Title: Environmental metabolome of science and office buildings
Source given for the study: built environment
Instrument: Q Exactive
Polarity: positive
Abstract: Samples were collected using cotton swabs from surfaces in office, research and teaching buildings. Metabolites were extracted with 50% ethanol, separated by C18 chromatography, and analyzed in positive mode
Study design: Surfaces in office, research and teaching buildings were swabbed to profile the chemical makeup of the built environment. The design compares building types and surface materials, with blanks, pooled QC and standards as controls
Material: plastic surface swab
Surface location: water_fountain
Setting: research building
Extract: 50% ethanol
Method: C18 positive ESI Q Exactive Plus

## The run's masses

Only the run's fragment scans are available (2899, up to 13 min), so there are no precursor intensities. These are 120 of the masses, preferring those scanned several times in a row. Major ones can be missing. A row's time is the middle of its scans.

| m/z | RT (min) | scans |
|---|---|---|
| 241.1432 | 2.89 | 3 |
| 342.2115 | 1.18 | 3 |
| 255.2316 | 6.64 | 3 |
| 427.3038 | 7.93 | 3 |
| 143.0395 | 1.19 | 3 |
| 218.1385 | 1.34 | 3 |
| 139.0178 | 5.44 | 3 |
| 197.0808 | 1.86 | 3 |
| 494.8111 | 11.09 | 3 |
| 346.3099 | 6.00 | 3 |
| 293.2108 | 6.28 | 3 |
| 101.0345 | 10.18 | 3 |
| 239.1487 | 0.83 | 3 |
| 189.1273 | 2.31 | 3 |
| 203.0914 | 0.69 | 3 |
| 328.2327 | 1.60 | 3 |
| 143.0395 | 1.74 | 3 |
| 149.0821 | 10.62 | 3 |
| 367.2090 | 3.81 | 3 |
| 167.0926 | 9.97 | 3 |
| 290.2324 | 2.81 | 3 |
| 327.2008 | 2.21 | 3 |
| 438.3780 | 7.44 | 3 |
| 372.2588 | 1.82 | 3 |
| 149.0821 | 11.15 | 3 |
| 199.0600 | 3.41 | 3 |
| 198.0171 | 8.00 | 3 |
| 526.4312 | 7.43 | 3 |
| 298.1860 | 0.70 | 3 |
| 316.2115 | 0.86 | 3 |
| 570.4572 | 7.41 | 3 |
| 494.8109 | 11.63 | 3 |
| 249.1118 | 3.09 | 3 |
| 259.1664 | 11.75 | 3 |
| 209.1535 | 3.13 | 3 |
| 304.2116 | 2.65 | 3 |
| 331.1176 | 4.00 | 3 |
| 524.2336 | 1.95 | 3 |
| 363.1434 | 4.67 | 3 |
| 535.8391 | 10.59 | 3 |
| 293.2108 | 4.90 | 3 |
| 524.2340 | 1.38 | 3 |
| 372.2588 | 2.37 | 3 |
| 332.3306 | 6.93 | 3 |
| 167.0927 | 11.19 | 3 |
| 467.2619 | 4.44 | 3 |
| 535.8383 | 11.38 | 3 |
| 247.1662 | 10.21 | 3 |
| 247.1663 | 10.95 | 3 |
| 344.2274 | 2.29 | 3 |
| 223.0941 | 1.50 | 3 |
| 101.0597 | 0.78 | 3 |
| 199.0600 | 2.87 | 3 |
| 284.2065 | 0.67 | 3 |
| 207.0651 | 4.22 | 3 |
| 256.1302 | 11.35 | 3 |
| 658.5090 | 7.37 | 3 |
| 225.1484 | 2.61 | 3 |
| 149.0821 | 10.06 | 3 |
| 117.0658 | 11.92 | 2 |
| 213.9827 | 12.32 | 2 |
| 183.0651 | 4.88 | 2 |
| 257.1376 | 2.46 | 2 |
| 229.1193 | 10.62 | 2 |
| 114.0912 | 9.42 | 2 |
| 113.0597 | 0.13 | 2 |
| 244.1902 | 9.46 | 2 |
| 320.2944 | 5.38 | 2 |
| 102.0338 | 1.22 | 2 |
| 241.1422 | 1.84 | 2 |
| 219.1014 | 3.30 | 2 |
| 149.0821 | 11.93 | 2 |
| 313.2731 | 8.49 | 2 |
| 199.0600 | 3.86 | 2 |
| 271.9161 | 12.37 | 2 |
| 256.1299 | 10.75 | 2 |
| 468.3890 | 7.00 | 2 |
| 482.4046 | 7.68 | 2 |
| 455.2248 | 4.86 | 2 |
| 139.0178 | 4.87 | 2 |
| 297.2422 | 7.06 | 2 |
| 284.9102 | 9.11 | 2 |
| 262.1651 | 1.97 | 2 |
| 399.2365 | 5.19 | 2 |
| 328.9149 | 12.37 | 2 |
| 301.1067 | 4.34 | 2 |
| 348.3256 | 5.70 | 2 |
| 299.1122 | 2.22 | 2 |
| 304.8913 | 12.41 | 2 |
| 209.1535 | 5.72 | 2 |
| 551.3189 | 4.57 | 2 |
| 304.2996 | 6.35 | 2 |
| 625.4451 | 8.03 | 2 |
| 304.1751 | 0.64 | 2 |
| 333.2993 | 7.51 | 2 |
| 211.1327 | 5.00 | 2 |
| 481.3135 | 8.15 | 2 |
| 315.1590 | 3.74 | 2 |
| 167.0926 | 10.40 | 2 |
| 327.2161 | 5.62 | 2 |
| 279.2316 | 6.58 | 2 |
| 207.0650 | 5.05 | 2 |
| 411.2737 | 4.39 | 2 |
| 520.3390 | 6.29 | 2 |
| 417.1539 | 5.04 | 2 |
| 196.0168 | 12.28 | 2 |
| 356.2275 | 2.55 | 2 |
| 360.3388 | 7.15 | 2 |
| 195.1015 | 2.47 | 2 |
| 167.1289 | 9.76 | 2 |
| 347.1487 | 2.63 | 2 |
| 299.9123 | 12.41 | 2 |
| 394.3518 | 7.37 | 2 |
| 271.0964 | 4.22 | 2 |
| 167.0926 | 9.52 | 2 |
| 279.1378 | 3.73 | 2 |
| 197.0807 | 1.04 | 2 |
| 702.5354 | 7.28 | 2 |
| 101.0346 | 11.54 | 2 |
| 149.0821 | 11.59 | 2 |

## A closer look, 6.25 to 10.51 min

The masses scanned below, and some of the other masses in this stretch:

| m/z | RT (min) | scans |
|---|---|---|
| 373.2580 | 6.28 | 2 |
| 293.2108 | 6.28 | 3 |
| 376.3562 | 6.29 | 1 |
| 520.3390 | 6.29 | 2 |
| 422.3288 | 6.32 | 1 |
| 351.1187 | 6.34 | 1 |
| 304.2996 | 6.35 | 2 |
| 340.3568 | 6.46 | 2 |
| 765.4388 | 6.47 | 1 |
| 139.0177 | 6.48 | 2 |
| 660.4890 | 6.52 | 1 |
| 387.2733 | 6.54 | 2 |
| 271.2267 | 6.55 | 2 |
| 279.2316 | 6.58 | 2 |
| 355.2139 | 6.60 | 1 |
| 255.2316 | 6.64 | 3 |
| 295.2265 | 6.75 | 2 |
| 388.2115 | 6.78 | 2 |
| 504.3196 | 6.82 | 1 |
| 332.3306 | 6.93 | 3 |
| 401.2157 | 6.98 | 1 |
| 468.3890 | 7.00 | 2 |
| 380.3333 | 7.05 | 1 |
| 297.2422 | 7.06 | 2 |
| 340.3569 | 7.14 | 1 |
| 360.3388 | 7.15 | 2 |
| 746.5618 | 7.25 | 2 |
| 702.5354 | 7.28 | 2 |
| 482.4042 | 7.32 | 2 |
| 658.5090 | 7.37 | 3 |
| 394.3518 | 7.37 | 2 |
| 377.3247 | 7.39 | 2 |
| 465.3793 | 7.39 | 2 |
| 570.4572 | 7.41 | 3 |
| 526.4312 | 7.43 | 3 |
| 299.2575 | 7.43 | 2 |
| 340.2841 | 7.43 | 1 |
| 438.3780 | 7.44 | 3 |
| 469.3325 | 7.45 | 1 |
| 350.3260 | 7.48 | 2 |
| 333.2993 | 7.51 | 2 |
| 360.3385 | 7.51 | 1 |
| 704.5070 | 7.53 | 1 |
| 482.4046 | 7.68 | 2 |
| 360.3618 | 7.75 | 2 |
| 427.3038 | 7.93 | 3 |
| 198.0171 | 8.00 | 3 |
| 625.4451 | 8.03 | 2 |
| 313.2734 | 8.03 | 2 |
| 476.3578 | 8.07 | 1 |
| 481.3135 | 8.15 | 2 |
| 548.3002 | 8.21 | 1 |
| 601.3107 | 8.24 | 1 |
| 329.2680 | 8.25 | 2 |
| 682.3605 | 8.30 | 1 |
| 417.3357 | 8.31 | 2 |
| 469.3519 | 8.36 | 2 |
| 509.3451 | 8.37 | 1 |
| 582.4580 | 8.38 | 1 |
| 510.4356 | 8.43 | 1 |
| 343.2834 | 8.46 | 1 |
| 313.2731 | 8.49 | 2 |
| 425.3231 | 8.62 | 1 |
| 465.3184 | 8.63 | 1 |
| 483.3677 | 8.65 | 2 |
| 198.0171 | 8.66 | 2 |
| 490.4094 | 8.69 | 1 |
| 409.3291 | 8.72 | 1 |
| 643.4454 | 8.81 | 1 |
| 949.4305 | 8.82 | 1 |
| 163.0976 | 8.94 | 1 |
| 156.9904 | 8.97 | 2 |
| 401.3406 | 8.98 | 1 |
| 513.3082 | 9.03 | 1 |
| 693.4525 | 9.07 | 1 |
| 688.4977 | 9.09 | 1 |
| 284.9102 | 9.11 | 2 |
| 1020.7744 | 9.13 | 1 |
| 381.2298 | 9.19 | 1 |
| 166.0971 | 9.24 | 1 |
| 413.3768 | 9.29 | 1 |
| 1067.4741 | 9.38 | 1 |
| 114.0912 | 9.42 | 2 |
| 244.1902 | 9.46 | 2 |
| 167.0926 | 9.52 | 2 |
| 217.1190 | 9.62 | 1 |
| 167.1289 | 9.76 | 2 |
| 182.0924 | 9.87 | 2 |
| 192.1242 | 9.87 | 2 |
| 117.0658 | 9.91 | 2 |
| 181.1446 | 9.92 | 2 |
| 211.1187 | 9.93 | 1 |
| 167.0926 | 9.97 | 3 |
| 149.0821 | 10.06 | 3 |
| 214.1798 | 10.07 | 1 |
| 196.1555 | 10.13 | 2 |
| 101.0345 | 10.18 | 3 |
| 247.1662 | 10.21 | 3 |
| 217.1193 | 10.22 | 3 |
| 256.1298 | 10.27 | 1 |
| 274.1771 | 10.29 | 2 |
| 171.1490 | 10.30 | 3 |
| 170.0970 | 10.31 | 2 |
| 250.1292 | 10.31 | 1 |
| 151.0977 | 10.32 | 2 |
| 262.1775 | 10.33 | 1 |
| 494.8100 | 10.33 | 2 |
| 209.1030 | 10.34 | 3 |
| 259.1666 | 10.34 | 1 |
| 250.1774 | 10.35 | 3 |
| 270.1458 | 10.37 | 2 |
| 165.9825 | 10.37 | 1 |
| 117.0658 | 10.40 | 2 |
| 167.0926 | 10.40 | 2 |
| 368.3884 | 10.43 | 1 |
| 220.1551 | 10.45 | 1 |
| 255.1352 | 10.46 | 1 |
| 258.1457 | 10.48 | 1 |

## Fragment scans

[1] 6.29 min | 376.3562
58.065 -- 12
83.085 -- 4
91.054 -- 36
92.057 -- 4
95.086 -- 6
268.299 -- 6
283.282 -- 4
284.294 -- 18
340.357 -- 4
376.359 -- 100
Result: C25H46NO+; most likely C25H46NO as [M]+. No structure assigned.
Ranked candidates for C25H46NO [M]+: C[N+](C)(CCCCCCCCCCCCCCCCO)Cc1ccccc1 (in silico) (0.13); benzyl-(2-hydroxyhexadecyl)-dimethylazanium, CCCCCCCCCCCCCCC(O)C[N+](C)(C)Cc1ccccc1 (0.07); something else (0.80)
Fragment ions: 58.065: C3H8N+; 83.085: C6H11+; 91.054: C7H7+; 95.086: C7H11+; 268.299: C18H38N+; 284.294: C18H38NO+ loss of C7H8; 376.359: precursor

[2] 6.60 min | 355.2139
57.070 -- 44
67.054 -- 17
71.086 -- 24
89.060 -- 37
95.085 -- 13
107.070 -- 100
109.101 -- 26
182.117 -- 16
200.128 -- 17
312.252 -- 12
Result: By mass alone: 109.101 C8H13+, 107.070 C4H11O3+, 95.085 C7H11+, 89.060 C4H9O2+, 71.086 C5H11+, 67.054 C5H7+, 57.070 C4H9+. Commonly read as 89.060 (polyethylene glycol unit), though other structures fit. No confident formula. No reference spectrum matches.

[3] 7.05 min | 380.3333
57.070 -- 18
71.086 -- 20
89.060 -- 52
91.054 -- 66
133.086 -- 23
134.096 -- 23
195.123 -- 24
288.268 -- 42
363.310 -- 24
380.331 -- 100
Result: By mass alone: 134.096 C9H12N+, 133.086 C6H13O3+, 91.054 C7H7+, 89.060 C4H9O2+, 71.086 C5H11+, 57.070 C4H9+. Commonly read as 133.086 (polyethylene glycol unit), 91.054 (benzyl or tropylium), 89.060 (polyethylene glycol unit), though other structures fit. No confident formula. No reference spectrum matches.

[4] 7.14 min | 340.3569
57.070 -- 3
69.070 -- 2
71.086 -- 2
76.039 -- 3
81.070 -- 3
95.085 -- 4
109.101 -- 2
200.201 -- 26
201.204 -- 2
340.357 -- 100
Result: C22H46NO+; most likely C22H46NO as [M]+. No structure assigned.
Ranked candidates: CCCCCCCCCC[N+](C)(C)CCCCCCCCC(C)=O as [M]+ (in silico) (0.20); N-decyldodecanamide, CCCCCCCCCCCC(=O)NCCCCCCCCCC as [M+H]+ (0.08); something else (0.72)
Fragment ions: 57.070: C4H9+; 69.070: C5H9+; 71.086: C5H11+; 81.070: C6H9+; 95.085: C7H11+; 109.101: C8H13+; 200.201: C12H26NO+; 340.357: precursor

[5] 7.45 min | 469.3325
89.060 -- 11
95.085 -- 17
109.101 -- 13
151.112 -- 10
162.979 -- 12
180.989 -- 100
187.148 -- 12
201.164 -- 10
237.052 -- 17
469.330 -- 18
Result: By mass alone: 151.112 C10H15O+, 109.101 C8H13+, 95.085 C7H11+, 89.060 C4H9O2+. No confident formula. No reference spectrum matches.

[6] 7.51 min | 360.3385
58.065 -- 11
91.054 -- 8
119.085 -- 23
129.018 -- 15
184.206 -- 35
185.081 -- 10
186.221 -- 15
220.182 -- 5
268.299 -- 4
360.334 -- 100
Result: By mass alone: 129.018 C5H5O4+, 119.085 C9H11+, 91.054 C7H7+, 58.065 C3H8N+. Commonly read as 91.054 (benzyl or tropylium), though other structures fit. No confident formula. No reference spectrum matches.

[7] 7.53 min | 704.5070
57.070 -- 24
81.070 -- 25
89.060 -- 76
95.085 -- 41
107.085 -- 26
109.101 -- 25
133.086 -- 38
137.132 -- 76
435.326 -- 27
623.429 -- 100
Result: By mass alone: 137.132 C10H17+, 133.086 C6H13O3+, 109.101 C8H13+, 107.085 C8H11+, 95.085 C7H11+, 89.060 C4H9O2+, 81.070 C6H9+, 57.070 C4H9+. Commonly read as 133.086 (polyethylene glycol unit), 89.060 (polyethylene glycol unit), though other structures fit. No confident formula. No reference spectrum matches.

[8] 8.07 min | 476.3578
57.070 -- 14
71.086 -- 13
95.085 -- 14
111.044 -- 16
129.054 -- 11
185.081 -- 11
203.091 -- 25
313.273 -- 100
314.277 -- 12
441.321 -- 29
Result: Tentative composition C25H50NO7+.
Fragment ions: 57.070: C4H9+; 71.086: C5H11+; 95.085: C7H11+; 111.044: C6H7O2+; 129.054: C6H9O3+; 185.081: C9H13O4+; 203.091: C9H15O5+; 313.273: C19H37O3+; 441.321: C25H45O6+ loss of H2O + NH3

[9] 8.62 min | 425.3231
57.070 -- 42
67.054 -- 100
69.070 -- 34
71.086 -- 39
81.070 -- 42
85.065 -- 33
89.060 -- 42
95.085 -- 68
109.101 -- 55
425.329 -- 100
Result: By mass alone: 109.101 C8H13+, 95.085 C7H11+, 89.060 C4H9O2+, 85.065 C5H9O+, 81.070 C6H9+, 71.086 C5H11+, 69.070 C5H9+, 67.054 C5H7+, 57.070 C4H9+. Commonly read as 89.060 (polyethylene glycol unit), though other structures fit. No confident formula. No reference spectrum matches.

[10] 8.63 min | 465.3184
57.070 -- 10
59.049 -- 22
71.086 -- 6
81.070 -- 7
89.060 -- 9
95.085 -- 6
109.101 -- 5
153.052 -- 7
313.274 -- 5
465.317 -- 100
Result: By mass alone: 109.101 C8H13+, 95.085 C7H11+, 89.060 C4H9O2+, 81.070 C6H9+, 71.086 C5H11+, 59.049 C3H7O+, 57.070 C4H9+. Commonly read as 89.060 (polyethylene glycol unit), though other structures fit. Candidate ion formulas, none certain: C25H46NaO6+ 0.13. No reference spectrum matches.

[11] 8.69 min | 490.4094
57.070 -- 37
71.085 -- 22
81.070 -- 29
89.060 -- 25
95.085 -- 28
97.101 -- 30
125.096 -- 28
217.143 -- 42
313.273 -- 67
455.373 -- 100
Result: Tentative composition C27H56NO6+.
Fragment ions: 57.070: C4H9+; 71.085: C5H11+; 81.070: C6H9+; 95.085: C7H11+; 97.101: C7H13+; 125.096: C8H13O+; 217.143: C11H21O4+; 313.273: C19H37O3+; 455.373: C27H51O5+ loss of H2O + NH3

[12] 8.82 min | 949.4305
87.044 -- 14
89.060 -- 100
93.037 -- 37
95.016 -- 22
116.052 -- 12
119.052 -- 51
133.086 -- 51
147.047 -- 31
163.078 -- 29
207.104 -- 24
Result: By mass alone: 133.086 C6H13O3+, 89.060 C4H9O2+, 87.044 C4H7O2+. Commonly read as 133.086 (polyethylene glycol unit), 89.060 (polyethylene glycol unit), though other structures fit. No confident formula. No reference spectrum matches.

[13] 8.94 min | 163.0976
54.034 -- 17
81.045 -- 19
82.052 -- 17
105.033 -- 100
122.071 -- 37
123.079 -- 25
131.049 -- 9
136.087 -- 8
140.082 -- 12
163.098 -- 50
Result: The ion is C8H11N4+.
Fragment ions: 54.034: C3H4N+; 81.045: C4H5N2+ loss of C4H6N2; 122.071: C6H8N3+ loss of C2H3N; 123.079: C6H9N3+•; 136.087: C7H10N3+ loss of HCN; 163.098: precursor

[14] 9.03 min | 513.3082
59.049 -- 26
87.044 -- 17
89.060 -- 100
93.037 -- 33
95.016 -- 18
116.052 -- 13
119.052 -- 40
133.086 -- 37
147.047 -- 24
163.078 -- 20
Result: Candidate ion formulas, none certain: C24H49O9S+ 0.71. The first would be C24H48O9S as [M+H]+. Under C24H49O9S+: fragments: 163.078 C7H15O2S+, 147.047 C6H11O2S+, 133.086 C6H13O3+, 119.052 C5H11OS+, 95.016 C2H7O2S+, 93.037 C3H9OS+, 89.060 C4H9O2+, 87.044 C4H7O2+, 59.049 C3H7O+. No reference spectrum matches.

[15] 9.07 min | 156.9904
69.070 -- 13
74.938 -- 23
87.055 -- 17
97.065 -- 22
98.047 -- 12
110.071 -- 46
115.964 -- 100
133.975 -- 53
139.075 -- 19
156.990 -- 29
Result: No confident formula. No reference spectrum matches.

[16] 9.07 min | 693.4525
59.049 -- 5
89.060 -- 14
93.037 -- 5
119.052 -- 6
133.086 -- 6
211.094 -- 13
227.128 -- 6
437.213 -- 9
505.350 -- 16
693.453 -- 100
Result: Tentative composition C37H66NaO10+.
Fragment ions: 59.049: C3H7O+; 211.094: C9H16NaO4+; 227.128: C12H19O4+; 437.213: C21H34NaO8+; 505.350: C28H50NaO6+; 693.453: precursor

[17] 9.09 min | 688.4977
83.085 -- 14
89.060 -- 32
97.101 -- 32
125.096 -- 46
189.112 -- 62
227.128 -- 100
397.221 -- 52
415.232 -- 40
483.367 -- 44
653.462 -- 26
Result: Tentative composition C37H70NO10+.
Fragment ions: 83.085: C6H11+; 97.101: C7H13+; 125.096: C8H13O+; 189.112: C9H17O4+; 227.128: C12H19O4+; 415.232: C21H35O8+; 483.367: C28H51O6+; 653.462: C37H65O9+ loss of H2O + NH3

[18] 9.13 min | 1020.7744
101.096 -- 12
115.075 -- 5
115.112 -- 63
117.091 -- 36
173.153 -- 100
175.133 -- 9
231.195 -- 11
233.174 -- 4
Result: Tentative composition C52H110NO17+.
Ranked candidates for C52H106O17 [M+NH4]+: CCCCOCC(C)OCC(C)OCC(C)OCC(C)OCC(C)OCC(C)OCC(C)OCC(C)OCC(C)OCC(C)OCC(C)OCC(C)OCC(C)OCC(C)OCC(C)OCC(C)O (0.48); something else (0.52)
Fragment ions: 101.096: C6H13O+; 115.075: C6H11O2+; 115.112: C7H15O+; 117.091: C6H13O2+; 173.153: C10H21O2+; 175.133: C9H19O3+; 231.195: C13H27O3+; 233.174: C12H25O4+

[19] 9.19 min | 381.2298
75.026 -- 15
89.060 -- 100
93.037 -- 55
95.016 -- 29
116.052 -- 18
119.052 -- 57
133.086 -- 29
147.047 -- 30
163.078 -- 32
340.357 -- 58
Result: By mass alone: 133.086 C6H13O3+, 89.060 C4H9O2+. Commonly read as 133.086 (polyethylene glycol unit), 89.060 (polyethylene glycol unit), though other structures fit. No confident formula. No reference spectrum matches.

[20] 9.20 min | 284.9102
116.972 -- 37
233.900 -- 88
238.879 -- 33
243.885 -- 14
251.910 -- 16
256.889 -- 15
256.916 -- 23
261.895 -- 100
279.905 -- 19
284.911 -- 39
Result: Likely inorganic or metal-containing ion.

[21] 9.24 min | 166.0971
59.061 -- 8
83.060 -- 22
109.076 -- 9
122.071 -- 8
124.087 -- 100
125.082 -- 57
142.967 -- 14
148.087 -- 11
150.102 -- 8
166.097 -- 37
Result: C8H12N3O+; most likely C8H11N3O as [M+H]+. No structure assigned.
Ranked candidates for C8H11N3O [M+H]+: N-(2,5-dimethylpyrimidin-4-yl)acetamide, CC(=O)Nc1nc(C)ncc1C (in silico) (0.09); CC(=O)Nc1cnc(C)nc1C (in silico) (0.04); CC(=O)Nc1nc(C)cnc1C (in silico) (0.04); something else (0.83)
Fragment ions: 59.061: C2H7N2+; 83.060: C4H7N2+ loss of C4H5NO; 109.076: C6H9N2+ loss of C2H3NO; 122.071: C6H8N3+ loss of C2H4O; 124.087: C6H10N3+ loss of C2H2O; 148.087: C8H10N3+ loss of H2O; 166.097: precursor

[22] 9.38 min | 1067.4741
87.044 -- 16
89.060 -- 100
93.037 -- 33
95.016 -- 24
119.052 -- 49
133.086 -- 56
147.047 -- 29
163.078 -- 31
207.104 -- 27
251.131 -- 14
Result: By mass alone: 133.086 C6H13O3+, 89.060 C4H9O2+, 87.044 C4H7O2+. Commonly read as 133.086 (polyethylene glycol unit), 89.060 (polyethylene glycol unit), though other structures fit. No confident formula. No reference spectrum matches.

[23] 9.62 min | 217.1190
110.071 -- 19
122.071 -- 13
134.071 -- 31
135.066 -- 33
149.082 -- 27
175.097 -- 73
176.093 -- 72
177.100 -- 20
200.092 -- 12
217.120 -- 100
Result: Tentative composition C10H13N6+.
Fragment ions: 110.071: C5H8N3+; 122.071: C6H8N3+ loss of C4H5N3; 134.071: C7H8N3+ loss of C3H5N3; 135.066: C6H7N4+ loss of C4H6N2; 149.082: C7H9N4+ loss of C3H4N2; 175.097: C9H11N4+ loss of CH2N2; 176.093: C8H10N5+ loss of C2H3N; 200.092: C10H10N5+ loss of NH3; 217.120: precursor

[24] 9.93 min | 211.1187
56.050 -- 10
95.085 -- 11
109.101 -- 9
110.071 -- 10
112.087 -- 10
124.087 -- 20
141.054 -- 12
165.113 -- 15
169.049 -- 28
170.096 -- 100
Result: Tentative composition C9H15N4O2+. This scan alone may not settle the call. Much of the strong signal is not assigned to this ion.

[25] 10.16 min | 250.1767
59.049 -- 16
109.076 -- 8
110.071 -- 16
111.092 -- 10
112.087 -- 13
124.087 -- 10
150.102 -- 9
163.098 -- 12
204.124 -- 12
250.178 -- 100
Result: Tentative composition C13H25NNaO2+. Another ion of the same compound would help confirm this.

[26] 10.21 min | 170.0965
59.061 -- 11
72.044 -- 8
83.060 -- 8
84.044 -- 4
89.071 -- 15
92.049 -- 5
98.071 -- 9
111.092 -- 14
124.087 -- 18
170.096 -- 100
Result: Tentative composition C12H12N+.

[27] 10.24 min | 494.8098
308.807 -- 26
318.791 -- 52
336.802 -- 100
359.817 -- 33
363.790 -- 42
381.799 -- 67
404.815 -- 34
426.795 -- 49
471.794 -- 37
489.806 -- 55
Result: Likely inorganic or metal-containing ion.

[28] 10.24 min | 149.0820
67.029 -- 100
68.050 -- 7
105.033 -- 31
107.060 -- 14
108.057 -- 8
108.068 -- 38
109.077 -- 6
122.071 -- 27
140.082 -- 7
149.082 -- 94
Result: C7H9N4+; most likely C7H8N4 as [M+H]+. No structure assigned.
Ranked candidates for C7H8N4 [M+H]+: (4,6-Dimethylpyrimidin-2-yl)cyanamide, Cc1cc(C)nc(NC#N)n1 (0.09); (2,6-dimethylpyrimidin-4-yl)cyanamide, Cc1cc(NC#N)nc(C)n1 (0.09); 5,7-dimethyl-[1,2,4]triazolo[1,5-a]pyrimidine, Cc1cc(C)n2ncnc2n1 (0.06); something else (0.76)
Fragment ions: 67.029: C3H3N2+ loss of C4H6N2; 68.050: C4H6N+ loss of C3H3N3; 107.060: C6H7N2+ loss of CH2N2; 108.057: C5H6N3+ loss of C2H3N; 108.068: C6H8N2+•; 109.077: C6H9N2+ loss of CN2; 122.071: C6H8N3+ loss of HCN; 149.082: precursor

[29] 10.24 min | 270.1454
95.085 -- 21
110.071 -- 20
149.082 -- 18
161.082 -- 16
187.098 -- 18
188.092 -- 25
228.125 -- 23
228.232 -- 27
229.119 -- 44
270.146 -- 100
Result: By mass alone: 161.082 C8H9N4+, 149.082 C7H9N4+, 110.071 C5H8N3+, 95.085 C7H11+. Commonly read as 110.071 (histidine immonium), though other structures fit. No confident formula. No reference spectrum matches.

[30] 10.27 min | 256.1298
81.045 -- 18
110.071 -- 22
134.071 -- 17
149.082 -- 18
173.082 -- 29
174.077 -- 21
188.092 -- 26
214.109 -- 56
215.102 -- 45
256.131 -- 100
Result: Mass differences fit C6H10O4 to 110.071. By mass alone: 174.077 C8H8N5+, 173.082 C9H9N4+, 149.082 C7H9N4+, 134.071 C7H8N3+, 110.071 C5H8N3+, 81.045 C4H5N2+. Commonly read as 110.071 (histidine immonium), though other structures fit. No confident formula. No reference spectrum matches.

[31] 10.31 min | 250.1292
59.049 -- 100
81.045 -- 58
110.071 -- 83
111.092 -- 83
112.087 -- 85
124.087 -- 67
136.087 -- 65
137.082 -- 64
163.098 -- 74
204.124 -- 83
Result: Tentative composition C11H16N5O2+.
Ranked candidates for C11H15N5O2 [M+H]+: O=C(O)C(Cc1cnc[nH]1)NCCc1cnc[nH]1 (in silico) (0.15); something else (0.85)
Fragment ions: 59.049: C3H7O+; 81.045: C4H5N2+; 110.071: C5H8N3+; 111.092: C6H11N2+; 112.087: C5H10N3+; 124.087: C6H10N3+; 136.087: C7H10N3+; 137.082: C6H9N4+; 163.098: C8H11N4+ loss of C3H5NO2; 204.124: C10H14N5+ loss of CH2O2

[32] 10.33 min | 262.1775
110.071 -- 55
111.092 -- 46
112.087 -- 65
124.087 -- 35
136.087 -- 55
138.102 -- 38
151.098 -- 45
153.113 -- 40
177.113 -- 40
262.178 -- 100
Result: Tentative composition C14H25NNaO2+. Another ion of the same compound would help confirm this.

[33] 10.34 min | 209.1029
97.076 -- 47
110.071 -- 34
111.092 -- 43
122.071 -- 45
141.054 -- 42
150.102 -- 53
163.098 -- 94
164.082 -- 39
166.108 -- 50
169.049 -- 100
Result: Tentative composition C9H13N4O2+. This scan alone may not settle the call.
Fragment ions: 97.076: C5H9N2+; 110.071: C5H8N3+ loss of C4H5NO2; 111.092: C6H11N2+ loss of C3H2N2O2; 122.071: C6H8N3+ loss of C3H5NO2; 150.102: C8H12N3+ loss of CHNO2; 163.098: C8H11N4+ loss of CH2O2; 164.082: C8H10N3O+ loss of CH3NO

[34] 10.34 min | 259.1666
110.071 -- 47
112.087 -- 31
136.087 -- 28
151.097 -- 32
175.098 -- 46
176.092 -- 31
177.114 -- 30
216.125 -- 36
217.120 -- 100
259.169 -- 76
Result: Mass differences fit C3H6 to 217.120. By mass alone: 151.097 C7H11N4+, 136.087 C7H10N3+, 112.087 C5H10N3+, 110.071 C5H8N3+. Commonly read as 110.071 (histidine immonium), though other structures fit. Candidate ion formulas, none certain: C13H19N6+ 0.15. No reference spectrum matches.

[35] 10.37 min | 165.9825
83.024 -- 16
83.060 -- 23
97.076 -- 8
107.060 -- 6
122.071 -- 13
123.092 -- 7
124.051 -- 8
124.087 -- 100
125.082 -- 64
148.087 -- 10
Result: No confident formula. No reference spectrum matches.

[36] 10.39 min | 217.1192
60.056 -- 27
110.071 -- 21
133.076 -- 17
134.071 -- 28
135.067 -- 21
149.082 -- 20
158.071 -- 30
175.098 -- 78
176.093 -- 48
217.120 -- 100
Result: Tentative composition C10H13N6+.
Fragment ions: 110.071: C5H8N3+; 133.076: C8H9N2+ loss of C2H4N4; 134.071: C7H8N3+ loss of C3H5N3; 135.067: C6H7N4+ loss of C4H6N2; 149.082: C7H9N4+ loss of C3H4N2; 158.071: C9H8N3+ loss of CH5N3; 175.098: C9H11N4+ loss of CH2N2; 176.093: C8H10N5+ loss of C2H3N; 217.120: precursor

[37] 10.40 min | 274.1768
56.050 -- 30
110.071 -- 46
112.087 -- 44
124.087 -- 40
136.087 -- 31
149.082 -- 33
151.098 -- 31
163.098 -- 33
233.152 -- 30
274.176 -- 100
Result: By mass alone: 163.098 C8H11N4+, 151.098 C7H11N4+, 149.082 C7H9N4+, 124.087 C6H10N3+, 112.087 C5H10N3+, 110.071 C5H8N3+, 56.050 C3H6N+. Commonly read as 110.071 (histidine immonium), though other structures fit. Candidate ion formulas, none certain: C13H20N7+ 0.20. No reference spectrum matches.

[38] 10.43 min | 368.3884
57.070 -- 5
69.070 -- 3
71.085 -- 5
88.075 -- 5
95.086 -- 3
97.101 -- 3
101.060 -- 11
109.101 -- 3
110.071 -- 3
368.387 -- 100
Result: Tentative composition C24H50NO+. The call may need more than this one scan.
Ranked candidates for C24H49NO [M+H]+: tetracosanamide, CCCCCCCCCCCCCCCCCCCCCCCC(N)=O (0.26); something else (0.74)
Fragment ions: 57.070: C4H9+; 69.070: C5H9+; 71.085: C5H11+; 88.075: C4H10NO+; 95.086: C7H11+; 97.101: C7H13+; 109.101: C8H13+; 368.387: precursor

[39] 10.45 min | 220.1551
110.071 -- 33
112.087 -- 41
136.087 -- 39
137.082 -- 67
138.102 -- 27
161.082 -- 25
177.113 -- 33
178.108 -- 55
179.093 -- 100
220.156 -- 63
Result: Tentative composition C11H18N5+.
Fragment ions: 110.071: C5H8N3+; 112.087: C5H10N3+; 136.087: C7H10N3+ loss of C4H8N2; 137.082: C6H9N4+ loss of C5H9N; 138.102: C7H12N3+ loss of C4H6N2; 161.082: C8H9N4+ loss of C3H9N; 178.108: C8H12N5+ loss of C3H6; 220.156: precursor

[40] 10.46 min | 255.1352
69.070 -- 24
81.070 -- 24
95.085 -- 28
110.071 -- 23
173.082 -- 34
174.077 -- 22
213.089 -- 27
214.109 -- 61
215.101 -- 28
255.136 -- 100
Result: Mass differences fit C3H6 to 213.089. By mass alone: 174.077 C8H8N5+, 173.082 C9H9N4+, 110.071 C5H8N3+, 95.085 C7H11+, 81.070 C6H9+, 69.070 C5H9+. Commonly read as 110.071 (histidine immonium), though other structures fit. No confident formula. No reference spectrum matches.

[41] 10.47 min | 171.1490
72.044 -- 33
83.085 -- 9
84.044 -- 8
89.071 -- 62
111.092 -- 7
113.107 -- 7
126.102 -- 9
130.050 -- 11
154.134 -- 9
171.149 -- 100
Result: C9H19N2O+; most likely C9H18N2O as [M+H]+. No structure assigned.
Ranked candidates for C9H18N2O [M+H]+: 3-Cyclohexyl-1,1-dimethylurea, CN(C)C(=O)NC1CCCCC1 (0.24); something else (0.76)
Fragment ions: 72.044: C3H6NO+ loss of C6H13N; 83.085: C6H11+ loss of C3H8N2O; 84.044: C4H6NO+ loss of C5H13N; 89.071: C3H9N2O+ loss of C6H10; 111.092: C6H11N2+ loss of C3H8O; 113.107: C6H13N2+ loss of C3H6O; 171.149: precursor

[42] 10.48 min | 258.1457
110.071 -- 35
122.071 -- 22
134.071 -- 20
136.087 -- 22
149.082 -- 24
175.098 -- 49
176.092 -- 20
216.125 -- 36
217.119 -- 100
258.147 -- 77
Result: Tentative composition C12H16N7+. Another ion of the same compound would help confirm this.
Fragment ions: 110.071: C5H8N3+; 122.071: C6H8N3+; 134.071: C7H8N3+; 136.087: C7H10N3+; 149.082: C7H9N4+; 175.098: C9H11N4+ loss of C3H5N3; 176.092: C8H10N5+ loss of C4H6N2; 216.125: C11H14N5+ loss of CH2N2; 217.119: C10H13N6+ loss of C2H3N; 258.147: precursor

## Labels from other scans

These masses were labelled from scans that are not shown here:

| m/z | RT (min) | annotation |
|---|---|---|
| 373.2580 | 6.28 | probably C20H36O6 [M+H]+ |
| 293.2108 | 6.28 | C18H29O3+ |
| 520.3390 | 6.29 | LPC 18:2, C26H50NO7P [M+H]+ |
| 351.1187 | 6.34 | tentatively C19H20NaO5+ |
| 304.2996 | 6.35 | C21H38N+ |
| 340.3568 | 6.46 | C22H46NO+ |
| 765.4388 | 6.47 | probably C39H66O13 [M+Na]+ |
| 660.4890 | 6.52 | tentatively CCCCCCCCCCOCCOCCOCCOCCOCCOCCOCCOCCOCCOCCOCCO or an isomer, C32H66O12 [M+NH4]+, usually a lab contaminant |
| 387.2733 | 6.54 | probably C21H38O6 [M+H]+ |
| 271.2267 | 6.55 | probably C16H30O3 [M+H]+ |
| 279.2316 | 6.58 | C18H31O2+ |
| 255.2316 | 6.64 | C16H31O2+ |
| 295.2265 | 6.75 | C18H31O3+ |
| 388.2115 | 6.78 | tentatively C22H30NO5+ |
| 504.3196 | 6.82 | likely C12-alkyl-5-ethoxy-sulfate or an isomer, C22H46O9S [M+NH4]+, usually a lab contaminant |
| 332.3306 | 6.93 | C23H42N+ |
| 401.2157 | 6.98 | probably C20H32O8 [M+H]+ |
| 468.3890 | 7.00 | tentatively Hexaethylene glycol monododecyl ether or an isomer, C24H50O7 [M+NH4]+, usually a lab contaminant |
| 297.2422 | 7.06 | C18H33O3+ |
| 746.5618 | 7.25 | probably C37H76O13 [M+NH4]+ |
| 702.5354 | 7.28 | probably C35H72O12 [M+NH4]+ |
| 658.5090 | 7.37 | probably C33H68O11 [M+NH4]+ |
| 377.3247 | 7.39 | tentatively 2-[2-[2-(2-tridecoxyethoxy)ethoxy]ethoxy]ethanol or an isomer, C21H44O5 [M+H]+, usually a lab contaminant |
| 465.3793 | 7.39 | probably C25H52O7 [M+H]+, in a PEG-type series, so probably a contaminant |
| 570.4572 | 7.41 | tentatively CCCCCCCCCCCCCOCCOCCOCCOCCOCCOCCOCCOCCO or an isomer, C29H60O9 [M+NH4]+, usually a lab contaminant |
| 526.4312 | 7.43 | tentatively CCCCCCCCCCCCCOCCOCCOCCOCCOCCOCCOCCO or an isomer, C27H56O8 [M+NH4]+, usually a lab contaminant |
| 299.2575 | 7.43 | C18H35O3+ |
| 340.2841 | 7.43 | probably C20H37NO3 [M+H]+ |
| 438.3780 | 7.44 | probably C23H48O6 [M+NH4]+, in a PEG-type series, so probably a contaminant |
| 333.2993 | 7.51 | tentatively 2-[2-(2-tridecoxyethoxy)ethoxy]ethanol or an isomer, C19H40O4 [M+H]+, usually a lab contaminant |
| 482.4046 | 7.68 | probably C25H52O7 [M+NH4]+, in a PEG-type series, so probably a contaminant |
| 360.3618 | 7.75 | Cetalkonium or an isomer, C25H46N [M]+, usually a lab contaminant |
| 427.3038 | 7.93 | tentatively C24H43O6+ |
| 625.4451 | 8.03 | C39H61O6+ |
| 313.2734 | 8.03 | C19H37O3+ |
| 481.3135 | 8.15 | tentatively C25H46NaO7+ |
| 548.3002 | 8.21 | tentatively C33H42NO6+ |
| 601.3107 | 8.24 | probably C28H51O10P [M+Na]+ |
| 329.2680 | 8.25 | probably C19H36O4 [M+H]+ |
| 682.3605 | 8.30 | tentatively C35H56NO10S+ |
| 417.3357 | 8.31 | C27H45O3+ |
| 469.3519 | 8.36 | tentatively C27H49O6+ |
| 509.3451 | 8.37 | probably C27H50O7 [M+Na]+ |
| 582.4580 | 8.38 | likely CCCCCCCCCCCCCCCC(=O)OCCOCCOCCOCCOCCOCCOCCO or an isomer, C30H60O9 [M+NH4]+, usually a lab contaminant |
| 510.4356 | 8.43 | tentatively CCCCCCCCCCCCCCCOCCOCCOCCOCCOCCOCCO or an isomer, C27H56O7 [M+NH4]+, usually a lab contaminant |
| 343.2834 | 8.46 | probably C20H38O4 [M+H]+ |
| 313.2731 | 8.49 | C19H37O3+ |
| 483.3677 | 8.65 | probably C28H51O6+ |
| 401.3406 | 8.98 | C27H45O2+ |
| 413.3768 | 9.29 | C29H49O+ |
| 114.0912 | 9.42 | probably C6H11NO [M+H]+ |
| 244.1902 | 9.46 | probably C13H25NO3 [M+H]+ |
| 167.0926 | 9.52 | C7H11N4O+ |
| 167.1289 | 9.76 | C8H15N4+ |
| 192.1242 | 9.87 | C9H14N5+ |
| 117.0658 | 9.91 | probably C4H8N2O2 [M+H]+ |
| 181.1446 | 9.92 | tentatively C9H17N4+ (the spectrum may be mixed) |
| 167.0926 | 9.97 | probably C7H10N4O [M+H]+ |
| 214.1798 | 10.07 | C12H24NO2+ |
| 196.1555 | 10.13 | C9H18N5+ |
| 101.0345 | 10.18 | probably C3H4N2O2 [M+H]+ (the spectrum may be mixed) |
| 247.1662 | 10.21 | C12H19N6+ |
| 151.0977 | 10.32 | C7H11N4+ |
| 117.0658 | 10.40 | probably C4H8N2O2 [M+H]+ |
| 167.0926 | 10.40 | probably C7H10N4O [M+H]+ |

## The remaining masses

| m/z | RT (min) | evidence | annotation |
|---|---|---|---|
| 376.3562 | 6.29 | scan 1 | probably C25H46NO [M]+ |
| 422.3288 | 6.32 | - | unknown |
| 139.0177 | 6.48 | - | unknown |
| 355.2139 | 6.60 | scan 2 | unknown |
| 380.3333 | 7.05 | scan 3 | unknown |
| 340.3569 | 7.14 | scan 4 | probably C22H46NO [M]+ |
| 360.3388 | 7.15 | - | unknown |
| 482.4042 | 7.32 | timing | probably [M+NH4]+ of the molecule that gives 465.3793 (C25H52O7), in a PEG-type series, so probably a contaminant |
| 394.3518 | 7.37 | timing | probably [M+NH4]+ of the molecule that gives 377.3247 (C21H44O5), usually a lab contaminant |
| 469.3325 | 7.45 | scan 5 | unknown |
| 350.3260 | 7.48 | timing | probably [M+NH4]+ of the molecule that gives 333.2993 (tentatively 2-[2-(2-tridecoxyethoxy)ethoxy]ethanol or an isomer), usually a lab contaminant |
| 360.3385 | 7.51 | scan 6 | unknown |
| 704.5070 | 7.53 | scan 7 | unknown |
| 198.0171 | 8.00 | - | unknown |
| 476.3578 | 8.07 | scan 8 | tentatively C25H50NO7+ |
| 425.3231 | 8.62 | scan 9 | unknown |
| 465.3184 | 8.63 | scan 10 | unknown |
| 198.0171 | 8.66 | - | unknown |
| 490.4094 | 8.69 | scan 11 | tentatively C27H56NO6+ |
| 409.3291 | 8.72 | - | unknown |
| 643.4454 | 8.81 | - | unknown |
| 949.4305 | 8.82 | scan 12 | unknown |
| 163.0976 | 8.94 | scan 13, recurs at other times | C8H11N4+ (perhaps background, or a peak's tail) |
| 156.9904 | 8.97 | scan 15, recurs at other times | unknown (perhaps background, or a peak's tail) |
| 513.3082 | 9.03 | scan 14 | unknown |
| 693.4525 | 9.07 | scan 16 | tentatively C37H66NaO10+ |
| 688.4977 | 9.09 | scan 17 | tentatively C37H70NO10+ |
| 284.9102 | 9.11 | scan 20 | probably an inorganic or metal-containing ion |
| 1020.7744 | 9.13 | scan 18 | tentatively C52H110NO17+ |
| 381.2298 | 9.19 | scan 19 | unknown |
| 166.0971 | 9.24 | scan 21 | probably C8H11N3O [M+H]+ |
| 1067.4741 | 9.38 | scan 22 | unknown |
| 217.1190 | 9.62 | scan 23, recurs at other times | tentatively C10H13N6+ (perhaps background, or a peak's tail) |
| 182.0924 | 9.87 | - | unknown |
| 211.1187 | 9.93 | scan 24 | tentatively C9H15N4O2+ (the spectrum may be mixed) |
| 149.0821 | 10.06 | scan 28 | probably C7H8N4 [M+H]+ |
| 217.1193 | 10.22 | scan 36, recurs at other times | tentatively C10H13N6+ (perhaps background, or a peak's tail) |
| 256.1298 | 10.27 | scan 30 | unknown |
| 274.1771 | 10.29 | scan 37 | unknown |
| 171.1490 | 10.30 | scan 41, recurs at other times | probably C9H18N2O [M+H]+ (perhaps background, or a peak's tail) |
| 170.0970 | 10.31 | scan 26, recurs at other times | tentatively C12H12N+ (perhaps background, or a peak's tail) |
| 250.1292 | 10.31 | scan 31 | tentatively C11H16N5O2+ |
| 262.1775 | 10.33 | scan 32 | tentatively C14H25NNaO2+ |
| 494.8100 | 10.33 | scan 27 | probably an inorganic or metal-containing ion |
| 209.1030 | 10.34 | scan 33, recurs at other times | tentatively C9H13N4O2+ (perhaps background, or a peak's tail) |
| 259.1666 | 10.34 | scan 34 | unknown |
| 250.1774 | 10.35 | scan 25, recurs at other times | tentatively C13H25NNaO2+ (perhaps background, or a peak's tail) |
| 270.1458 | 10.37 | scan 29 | unknown |
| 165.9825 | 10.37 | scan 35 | unknown |
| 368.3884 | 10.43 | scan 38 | tentatively C24H50NO+ |
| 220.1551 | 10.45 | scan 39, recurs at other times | tentatively C11H18N5+ (perhaps background, or a peak's tail) |
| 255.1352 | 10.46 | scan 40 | unknown |
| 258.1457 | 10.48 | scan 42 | tentatively C12H16N7+ |

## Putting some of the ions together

- At 7.39 min, 2 masses probably come from one molecule, tentatively 2-[2-[2-(2-tridecoxyethoxy)ethoxy]ethoxy]ethanol or an isomer (C21H44O5), usually a lab contaminant: 377.3247 [M+H]+ and 394.3518 [M+NH4]+.
- At 7.39 min, 2 masses probably come from one molecule, C25H52O7, in a PEG-type series, so probably a contaminant: 465.3793 [M+H]+ and 482.4042 [M+NH4]+.
- At 7.51 min, 2 masses probably come from one molecule, tentatively 2-[2-(2-tridecoxyethoxy)ethoxy]ethanol or an isomer (C19H40O4), usually a lab contaminant: 333.2993 [M+H]+ and 350.3260 [M+NH4]+.